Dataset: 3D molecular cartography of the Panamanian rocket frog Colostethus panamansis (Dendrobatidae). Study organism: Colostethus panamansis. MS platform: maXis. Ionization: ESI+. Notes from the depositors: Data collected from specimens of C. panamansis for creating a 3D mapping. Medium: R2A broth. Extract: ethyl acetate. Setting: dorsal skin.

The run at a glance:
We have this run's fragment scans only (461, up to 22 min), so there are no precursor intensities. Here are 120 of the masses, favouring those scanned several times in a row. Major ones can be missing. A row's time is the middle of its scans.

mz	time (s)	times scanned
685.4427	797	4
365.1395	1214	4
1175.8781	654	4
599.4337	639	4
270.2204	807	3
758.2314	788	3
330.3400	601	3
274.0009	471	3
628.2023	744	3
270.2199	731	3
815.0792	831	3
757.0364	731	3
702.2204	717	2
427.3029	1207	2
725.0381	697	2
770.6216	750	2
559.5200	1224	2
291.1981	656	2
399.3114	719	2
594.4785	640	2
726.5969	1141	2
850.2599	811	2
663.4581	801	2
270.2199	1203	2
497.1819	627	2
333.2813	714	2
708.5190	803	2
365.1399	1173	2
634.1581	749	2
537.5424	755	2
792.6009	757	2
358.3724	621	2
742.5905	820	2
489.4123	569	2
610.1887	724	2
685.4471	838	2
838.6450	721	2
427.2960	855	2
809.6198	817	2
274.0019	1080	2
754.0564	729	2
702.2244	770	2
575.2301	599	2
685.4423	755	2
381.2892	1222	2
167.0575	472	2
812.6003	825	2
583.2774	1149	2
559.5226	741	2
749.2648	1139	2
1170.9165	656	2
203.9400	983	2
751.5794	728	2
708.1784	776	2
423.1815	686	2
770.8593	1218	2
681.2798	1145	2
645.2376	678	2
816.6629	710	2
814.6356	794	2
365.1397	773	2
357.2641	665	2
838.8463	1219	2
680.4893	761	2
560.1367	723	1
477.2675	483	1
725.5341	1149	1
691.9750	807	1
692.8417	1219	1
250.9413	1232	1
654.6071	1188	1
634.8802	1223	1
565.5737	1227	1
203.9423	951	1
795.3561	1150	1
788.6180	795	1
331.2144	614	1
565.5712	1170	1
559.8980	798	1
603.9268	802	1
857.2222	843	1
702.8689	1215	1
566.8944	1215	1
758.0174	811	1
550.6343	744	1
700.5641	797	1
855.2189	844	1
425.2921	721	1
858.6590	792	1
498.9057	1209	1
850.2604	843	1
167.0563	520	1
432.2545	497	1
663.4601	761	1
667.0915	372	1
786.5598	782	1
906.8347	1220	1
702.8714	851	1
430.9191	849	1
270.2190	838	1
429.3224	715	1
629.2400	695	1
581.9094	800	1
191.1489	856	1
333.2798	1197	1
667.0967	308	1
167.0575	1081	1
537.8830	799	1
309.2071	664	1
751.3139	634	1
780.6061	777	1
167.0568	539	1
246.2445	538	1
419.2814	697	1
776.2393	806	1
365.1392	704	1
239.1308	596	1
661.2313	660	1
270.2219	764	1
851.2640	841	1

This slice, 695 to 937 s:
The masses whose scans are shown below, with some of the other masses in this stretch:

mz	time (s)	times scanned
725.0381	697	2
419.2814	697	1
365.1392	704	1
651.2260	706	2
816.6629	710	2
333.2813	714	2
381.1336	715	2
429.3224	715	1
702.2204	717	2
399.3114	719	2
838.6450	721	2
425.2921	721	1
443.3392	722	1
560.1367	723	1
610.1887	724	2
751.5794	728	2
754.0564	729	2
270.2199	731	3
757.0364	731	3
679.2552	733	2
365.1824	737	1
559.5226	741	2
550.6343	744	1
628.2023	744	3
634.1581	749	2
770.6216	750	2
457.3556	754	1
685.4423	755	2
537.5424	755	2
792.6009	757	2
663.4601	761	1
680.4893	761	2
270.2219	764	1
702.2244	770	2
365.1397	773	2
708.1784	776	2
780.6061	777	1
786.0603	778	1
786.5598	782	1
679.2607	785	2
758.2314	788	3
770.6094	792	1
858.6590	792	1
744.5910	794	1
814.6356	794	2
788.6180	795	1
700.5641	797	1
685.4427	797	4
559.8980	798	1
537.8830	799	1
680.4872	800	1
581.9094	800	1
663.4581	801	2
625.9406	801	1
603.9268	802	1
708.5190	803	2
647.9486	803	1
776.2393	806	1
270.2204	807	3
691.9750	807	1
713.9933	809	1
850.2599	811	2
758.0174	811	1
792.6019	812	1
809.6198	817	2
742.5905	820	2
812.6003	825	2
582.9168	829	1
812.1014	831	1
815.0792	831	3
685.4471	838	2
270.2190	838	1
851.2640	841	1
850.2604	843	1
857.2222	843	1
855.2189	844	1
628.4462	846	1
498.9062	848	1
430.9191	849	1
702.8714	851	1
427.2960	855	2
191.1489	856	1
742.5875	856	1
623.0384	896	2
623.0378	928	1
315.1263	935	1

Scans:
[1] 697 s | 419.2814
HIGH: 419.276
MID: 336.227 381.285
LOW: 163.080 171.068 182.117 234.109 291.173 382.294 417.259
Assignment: Tentative composition C23H40NaO5+. This ion alone may not settle the call.

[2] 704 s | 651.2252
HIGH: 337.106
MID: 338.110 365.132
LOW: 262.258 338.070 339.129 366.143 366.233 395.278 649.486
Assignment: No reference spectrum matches. No confident formula.

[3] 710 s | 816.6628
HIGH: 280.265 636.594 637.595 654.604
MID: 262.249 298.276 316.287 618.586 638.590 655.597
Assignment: A weak lead: HexCer 40:1;O4, C46H89NO10, [M+H]+. (p = 0.64).
Annotated peaks:
  655.597 C44H79O3+
  654.604 C40H80NO5+
  638.590 C43H76NO2+
  637.595 C44H77O2+
  636.594 C40H78NO4+
  618.586 C40H76NO3+
  316.287 C18H38NO3+
  298.276 C18H36NO2+
  280.265 C18H34NO+

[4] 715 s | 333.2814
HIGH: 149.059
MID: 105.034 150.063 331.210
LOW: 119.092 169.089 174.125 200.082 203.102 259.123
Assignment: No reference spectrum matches. Formula candidates: C22H37O2+, score 0.08.

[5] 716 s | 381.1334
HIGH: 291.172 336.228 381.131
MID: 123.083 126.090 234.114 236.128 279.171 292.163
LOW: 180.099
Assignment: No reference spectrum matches. No confident formula.

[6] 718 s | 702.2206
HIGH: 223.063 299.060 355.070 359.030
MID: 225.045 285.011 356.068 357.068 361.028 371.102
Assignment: Likely siloxane background ion. (p = 0.95)

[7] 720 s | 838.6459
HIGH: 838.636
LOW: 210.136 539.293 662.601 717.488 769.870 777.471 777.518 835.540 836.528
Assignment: A weak lead: HexCer 40:1;O4, C46H89NO10, [M+Na]+. This ion alone may not settle the call. (p = 0.60).
Annotated peaks:
  838.636 precursor
  662.601 C40H81NNaO4+

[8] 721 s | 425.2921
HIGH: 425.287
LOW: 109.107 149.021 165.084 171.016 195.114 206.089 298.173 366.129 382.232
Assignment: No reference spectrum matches. No confident formula.

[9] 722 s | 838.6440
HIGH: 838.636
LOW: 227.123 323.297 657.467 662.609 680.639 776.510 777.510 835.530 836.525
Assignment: Tentative composition C46H89NNaO10+. This ion alone may not settle the call.

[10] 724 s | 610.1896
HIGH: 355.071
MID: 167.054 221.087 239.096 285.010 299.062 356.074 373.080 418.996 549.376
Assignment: Likely siloxane background ion. A better scan would help confirm this. (p = 0.88)

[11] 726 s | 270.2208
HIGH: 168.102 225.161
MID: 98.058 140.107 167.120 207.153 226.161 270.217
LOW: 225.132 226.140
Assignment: Tentative composition C14H28N3O2+. A better scan would help confirm this. (p = 0.83).
Annotated peaks:
  270.217 precursor
  225.161 C12H21N2O2+ (C2H7N lost)
  168.102 C9H14NO2+
  140.107 C8H14NO+
  98.058 C5H8NO+

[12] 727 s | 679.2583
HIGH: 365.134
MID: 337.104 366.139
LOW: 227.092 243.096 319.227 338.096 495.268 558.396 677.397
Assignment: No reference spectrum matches. Formula candidates: C33H43O15+, score 0.34.

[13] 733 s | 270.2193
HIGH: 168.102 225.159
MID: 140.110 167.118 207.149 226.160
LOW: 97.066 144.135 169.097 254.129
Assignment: Ion C14H28N3O2+, likely [M+H]+ of C14H27N3O2; structure open. (p = 0.86).
Annotated peaks:
  225.159 C12H21N2O2+ (C2H7N lost)
  207.149 C12H19N2O+
  169.097 C8H13N2O2+
  168.102 C9H14NO2+
  167.118 C9H15N2O+
  97.066 C6H9O+

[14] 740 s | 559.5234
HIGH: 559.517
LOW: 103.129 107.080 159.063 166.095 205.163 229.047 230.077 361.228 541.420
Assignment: Composition C34H68N2NaO2+; not identified further. This ion alone may not settle the call.

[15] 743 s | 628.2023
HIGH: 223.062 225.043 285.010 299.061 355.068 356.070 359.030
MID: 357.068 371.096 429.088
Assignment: Likely siloxane background ion. (p = 0.95)

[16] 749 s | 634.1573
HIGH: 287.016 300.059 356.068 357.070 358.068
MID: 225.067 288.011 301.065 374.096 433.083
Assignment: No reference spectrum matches. Formula candidates: C32H28NO13+, score 0.10.

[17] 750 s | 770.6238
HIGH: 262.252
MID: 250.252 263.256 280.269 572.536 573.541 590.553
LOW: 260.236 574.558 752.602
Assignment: Probably HexCer 38:2;O3, C44H83NO9, as [M+H]+. A better scan would help confirm this. (p = 0.89).
Annotated peaks:
  752.602 C44H82NO8+ (H2O lost)
  590.553 C38H72NO3+
  574.558 C38H72NO2+
  572.536 C38H70NO2+
  262.252 C18H32N+
  260.236 C18H30N+
  250.252 C17H32N+

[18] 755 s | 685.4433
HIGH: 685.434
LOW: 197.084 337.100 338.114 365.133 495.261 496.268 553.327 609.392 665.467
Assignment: Tentative composition C42H63NaO4P+. This ion alone may not settle the call.

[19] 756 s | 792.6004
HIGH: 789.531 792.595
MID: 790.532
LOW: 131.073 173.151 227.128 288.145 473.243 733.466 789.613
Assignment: Composition C44H83NNaO9+; not identified further. This ion alone may not settle the call.

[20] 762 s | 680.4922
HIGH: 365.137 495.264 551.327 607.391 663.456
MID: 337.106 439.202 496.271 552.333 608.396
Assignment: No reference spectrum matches. Formula candidates: C42H66NO6+, score 0.12.

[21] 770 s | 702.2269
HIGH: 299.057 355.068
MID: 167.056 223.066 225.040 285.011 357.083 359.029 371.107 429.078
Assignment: Likely siloxane background ion. A better scan would help confirm this. (p = 0.80)

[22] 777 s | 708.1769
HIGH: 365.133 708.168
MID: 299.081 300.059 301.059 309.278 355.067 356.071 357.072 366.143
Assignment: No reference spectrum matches. Formula candidates: C24H39NO21P+, score 0.08.

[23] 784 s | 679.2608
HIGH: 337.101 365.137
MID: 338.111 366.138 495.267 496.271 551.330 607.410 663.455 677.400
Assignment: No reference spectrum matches. No confident formula.

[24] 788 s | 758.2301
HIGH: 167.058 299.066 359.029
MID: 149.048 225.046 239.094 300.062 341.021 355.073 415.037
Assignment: Likely siloxane background ion. (p = 0.95)

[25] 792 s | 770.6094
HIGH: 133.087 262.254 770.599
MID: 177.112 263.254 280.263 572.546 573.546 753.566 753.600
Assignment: Probably HexCer 38:2;O3, C44H83NO9, as [M+H]+. (p = 0.75).
Annotated peaks:
  572.546 C38H70NO2+
  280.263 C18H34NO+
  262.254 C18H32N+

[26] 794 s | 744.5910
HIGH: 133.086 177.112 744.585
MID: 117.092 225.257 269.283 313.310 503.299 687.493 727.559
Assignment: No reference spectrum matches. Formula candidates: C42H83NO7P+, score 0.31. Mass differences fit NH3 to 727.559.

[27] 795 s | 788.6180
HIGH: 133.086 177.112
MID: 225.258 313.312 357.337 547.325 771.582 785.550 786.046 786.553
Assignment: Ion C40H86NO13+, likely [M+NH4]+ of C40H82O13; structure open. A better scan would help confirm this. (p = 0.71).
Ranked candidates for C40H82O13 [M+NH4]+:
  CCCCCCCCCCCCCCCCOCCOCCOCCOCCOCCOCCOCCOCCOCCOCCOCCOCCO: 0.22
  something else: 0.78
Annotated peaks:
  771.582 C40H83O13+ (NH3 lost)
  357.337 C22H45O3+
  313.312 C20H41O2+
  225.258 C16H33+
  177.112 C8H17O4+
  133.086 C6H13O3+

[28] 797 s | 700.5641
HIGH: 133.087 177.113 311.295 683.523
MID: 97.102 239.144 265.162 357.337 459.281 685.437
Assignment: Tentative composition C40H78NO8+. A better scan would help confirm this. (p = 0.71).
Annotated peaks:
  357.337 C22H45O3+
  311.295 C20H39O2+
  265.162 C12H25O6+
  239.144 C17H19O+
  97.102 C7H13+

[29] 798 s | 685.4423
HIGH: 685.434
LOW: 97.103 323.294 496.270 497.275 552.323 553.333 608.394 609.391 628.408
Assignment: Tentative composition C42H63NaO4P+. This ion alone may not settle the call.

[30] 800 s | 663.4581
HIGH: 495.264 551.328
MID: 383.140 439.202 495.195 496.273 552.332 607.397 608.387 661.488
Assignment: Level 3: C42H63O4P | [M+H]+ | Tris(2,4-di-tert-butylphenyl)phosphate or isomer | C(C)(C)(C)c1ccc(OP(=O)(Oc2ccc(C(C)(C)C)cc2C(C)(C)C)Oc2ccc(C(C)(C)C)cc2C(C)(C)C)c(C(C)(C)C)c1. Compound class: Organic acids and derivatives / Organic phosphoric acids and derivatives.
Annotated peaks:
  607.397 C38H56O4P+ (C4H8 lost)
  551.328 C34H48O4P+
  495.264 C30H40O4P+
  439.202 C26H32O4P+
  383.140 C22H24O4P+

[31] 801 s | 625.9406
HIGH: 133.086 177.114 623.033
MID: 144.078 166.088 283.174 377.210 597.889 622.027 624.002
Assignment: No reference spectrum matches. No confident formula.

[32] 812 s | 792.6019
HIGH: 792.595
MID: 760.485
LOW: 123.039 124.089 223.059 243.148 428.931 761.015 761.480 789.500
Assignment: Tentative composition C44H83NNaO9+. This ion alone may not settle the call.

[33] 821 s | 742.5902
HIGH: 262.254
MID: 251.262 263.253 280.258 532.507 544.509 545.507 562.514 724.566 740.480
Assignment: Probably HexCer 36:2;O3, C42H79NO9, as [M+H]+. (p = 0.75).
Annotated peaks:
  724.566 C42H78NO8+ (H2O lost)
  562.514 C36H68NO3+
  545.507 C40H65+
  544.509 C36H66NO2+
  532.507 C35H66NO2+
  262.254 C18H32N+

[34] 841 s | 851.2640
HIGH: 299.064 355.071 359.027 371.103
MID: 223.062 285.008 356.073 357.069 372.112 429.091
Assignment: Likely siloxane background ion. (p = 0.95)

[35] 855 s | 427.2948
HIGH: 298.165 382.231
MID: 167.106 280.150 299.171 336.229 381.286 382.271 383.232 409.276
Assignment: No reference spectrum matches. No confident formula. Mass differences fit CH3NO to 382.271, CH2O2 to 381.286, C3H9NO2 to 336.229.

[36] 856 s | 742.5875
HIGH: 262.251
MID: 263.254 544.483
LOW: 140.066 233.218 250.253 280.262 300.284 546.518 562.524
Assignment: Probably HexCer 36:2;O3, C42H79NO9, as [M+H]+. (p = 0.75).
Annotated peaks:
  562.524 C36H68NO3+
  280.262 C18H34NO+
  262.251 C18H32N+
  250.253 C17H32N+

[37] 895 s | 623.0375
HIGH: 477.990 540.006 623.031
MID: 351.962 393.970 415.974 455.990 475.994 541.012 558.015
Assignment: Likely inorganic or metal-containing ion. A better scan would help confirm this. (p = 0.75)

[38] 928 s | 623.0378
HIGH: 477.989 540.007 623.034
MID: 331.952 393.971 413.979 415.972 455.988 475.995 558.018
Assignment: Likely inorganic or metal-containing ion. A better scan would help confirm this. (p = 0.74)

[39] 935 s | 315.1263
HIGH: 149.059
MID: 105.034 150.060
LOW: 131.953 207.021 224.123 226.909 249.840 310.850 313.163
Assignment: Likely Diethylene glycol dibenzoate, O=C(OCCOCCOC(=O)c1ccccc1)c1ccccc1 or a close isomer (C18H18O5, [M+H]+). (p = 0.86).
Ranked candidates for C18H18O5 [M+H]+:
  Diethylene glycol dibenzoate, O=C(OCCOCCOC(=O)c1ccccc1)c1ccccc1: 0.43
  something else: 0.57
Annotated peaks:
  149.059 C9H9O2+
  105.034 C7H5O+

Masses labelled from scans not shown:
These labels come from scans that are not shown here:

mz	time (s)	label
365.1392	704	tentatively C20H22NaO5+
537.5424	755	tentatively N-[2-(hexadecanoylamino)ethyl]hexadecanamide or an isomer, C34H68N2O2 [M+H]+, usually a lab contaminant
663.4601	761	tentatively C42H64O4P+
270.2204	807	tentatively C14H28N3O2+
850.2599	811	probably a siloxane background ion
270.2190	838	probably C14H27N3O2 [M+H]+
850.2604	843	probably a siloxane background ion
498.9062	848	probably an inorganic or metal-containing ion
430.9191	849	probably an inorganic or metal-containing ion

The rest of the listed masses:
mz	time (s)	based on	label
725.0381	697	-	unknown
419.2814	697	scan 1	tentatively C23H40NaO5+
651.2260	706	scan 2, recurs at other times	unknown (perhaps background, or a peak's tail)
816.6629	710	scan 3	tentatively HexCer 40:1;O4, C46H89NO10 [M+H]+
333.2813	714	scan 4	unknown
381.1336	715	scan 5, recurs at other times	unknown (perhaps background, or a peak's tail)
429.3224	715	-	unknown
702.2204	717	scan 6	probably a siloxane background ion
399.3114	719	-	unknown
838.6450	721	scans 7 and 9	tentatively HexCer 40:1;O4, C46H89NO10 [M+Na]+
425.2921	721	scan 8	unknown
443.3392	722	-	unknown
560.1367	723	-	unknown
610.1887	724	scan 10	probably a siloxane background ion
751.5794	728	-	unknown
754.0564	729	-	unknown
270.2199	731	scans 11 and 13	probably C14H27N3O2 [M+H]+
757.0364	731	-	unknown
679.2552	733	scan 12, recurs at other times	unknown (perhaps background, or a peak's tail)
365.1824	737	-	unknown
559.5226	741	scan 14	probably C34H68N2NaO2+
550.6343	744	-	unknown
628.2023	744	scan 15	probably a siloxane background ion
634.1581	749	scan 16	unknown
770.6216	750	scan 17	likely HexCer 38:2;O3, C44H83NO9 [M+H]+
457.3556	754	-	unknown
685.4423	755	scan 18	tentatively C42H63NaO4P+
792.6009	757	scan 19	probably C44H83NNaO9+
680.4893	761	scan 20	unknown
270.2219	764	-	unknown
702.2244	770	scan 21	probably a siloxane background ion
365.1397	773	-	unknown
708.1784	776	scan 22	unknown
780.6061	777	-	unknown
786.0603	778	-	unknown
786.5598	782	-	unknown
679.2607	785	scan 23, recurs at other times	unknown (perhaps background, or a peak's tail)
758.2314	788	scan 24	probably a siloxane background ion
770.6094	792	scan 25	likely HexCer 38:2;O3, C44H83NO9 [M+H]+
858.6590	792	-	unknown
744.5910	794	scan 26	unknown
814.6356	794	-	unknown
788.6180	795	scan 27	probably C40H82O13 [M+NH4]+
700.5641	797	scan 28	tentatively C40H78NO8+
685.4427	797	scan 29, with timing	probably [M+Na]+ of the molecule that gives 663.4581 (tentatively Tris(2,4-di-tert-butylphenyl)phosphate or an isomer), usually a lab contaminant
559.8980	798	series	probably a PEG-type polymer or detergent, in a series with steps of C2H4O
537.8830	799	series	probably a PEG-type polymer or detergent, in a series with steps of C2H4O
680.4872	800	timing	probably [M+NH4]+ of the molecule that gives 663.4581 (tentatively Tris(2,4-di-tert-butylphenyl)phosphate or an isomer), usually a lab contaminant
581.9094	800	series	probably a PEG-type polymer or detergent, in a series with steps of C2H4O
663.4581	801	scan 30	tentatively Tris(2,4-di-tert-butylphenyl)phosphate or an isomer, C42H63O4P [M+H]+, usually a lab contaminant
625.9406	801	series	probably a PEG-type polymer or detergent, in a series with steps of C2H4O
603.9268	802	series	probably a PEG-type polymer or detergent, in a series with steps of C2H4O
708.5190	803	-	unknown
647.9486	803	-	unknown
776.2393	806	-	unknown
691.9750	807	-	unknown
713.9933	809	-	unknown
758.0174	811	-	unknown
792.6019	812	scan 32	tentatively C44H83NNaO9+
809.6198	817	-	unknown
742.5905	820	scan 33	likely HexCer 36:2;O3, C42H79NO9 [M+H]+
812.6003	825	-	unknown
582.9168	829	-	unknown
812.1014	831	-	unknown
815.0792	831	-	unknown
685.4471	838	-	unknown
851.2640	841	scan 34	probably a siloxane background ion
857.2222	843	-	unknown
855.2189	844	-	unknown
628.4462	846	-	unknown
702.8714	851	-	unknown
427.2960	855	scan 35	unknown
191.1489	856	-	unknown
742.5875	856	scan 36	likely HexCer 36:2;O3, C42H79NO9 [M+H]+
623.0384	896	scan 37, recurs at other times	probably an inorganic or metal-containing ion (perhaps background, or a peak's tail)
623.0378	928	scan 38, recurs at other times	probably an inorganic or metal-containing ion (perhaps background, or a peak's tail)
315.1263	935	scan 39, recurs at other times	likely Diethylene glycol dibenzoate or an isomer, C18H18O5 [M+H]+, usually a lab contaminant (perhaps background, or a peak's tail)

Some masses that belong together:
- At 801 s, 3 masses probably come from one molecule, tentatively Tris(2,4-di-tert-butylphenyl)phosphate or an isomer (C42H63O4P), usually a lab contaminant: 663.4581 [M+H]+, 685.4427 [M+Na]+ and 680.4872 [M+NH4]+.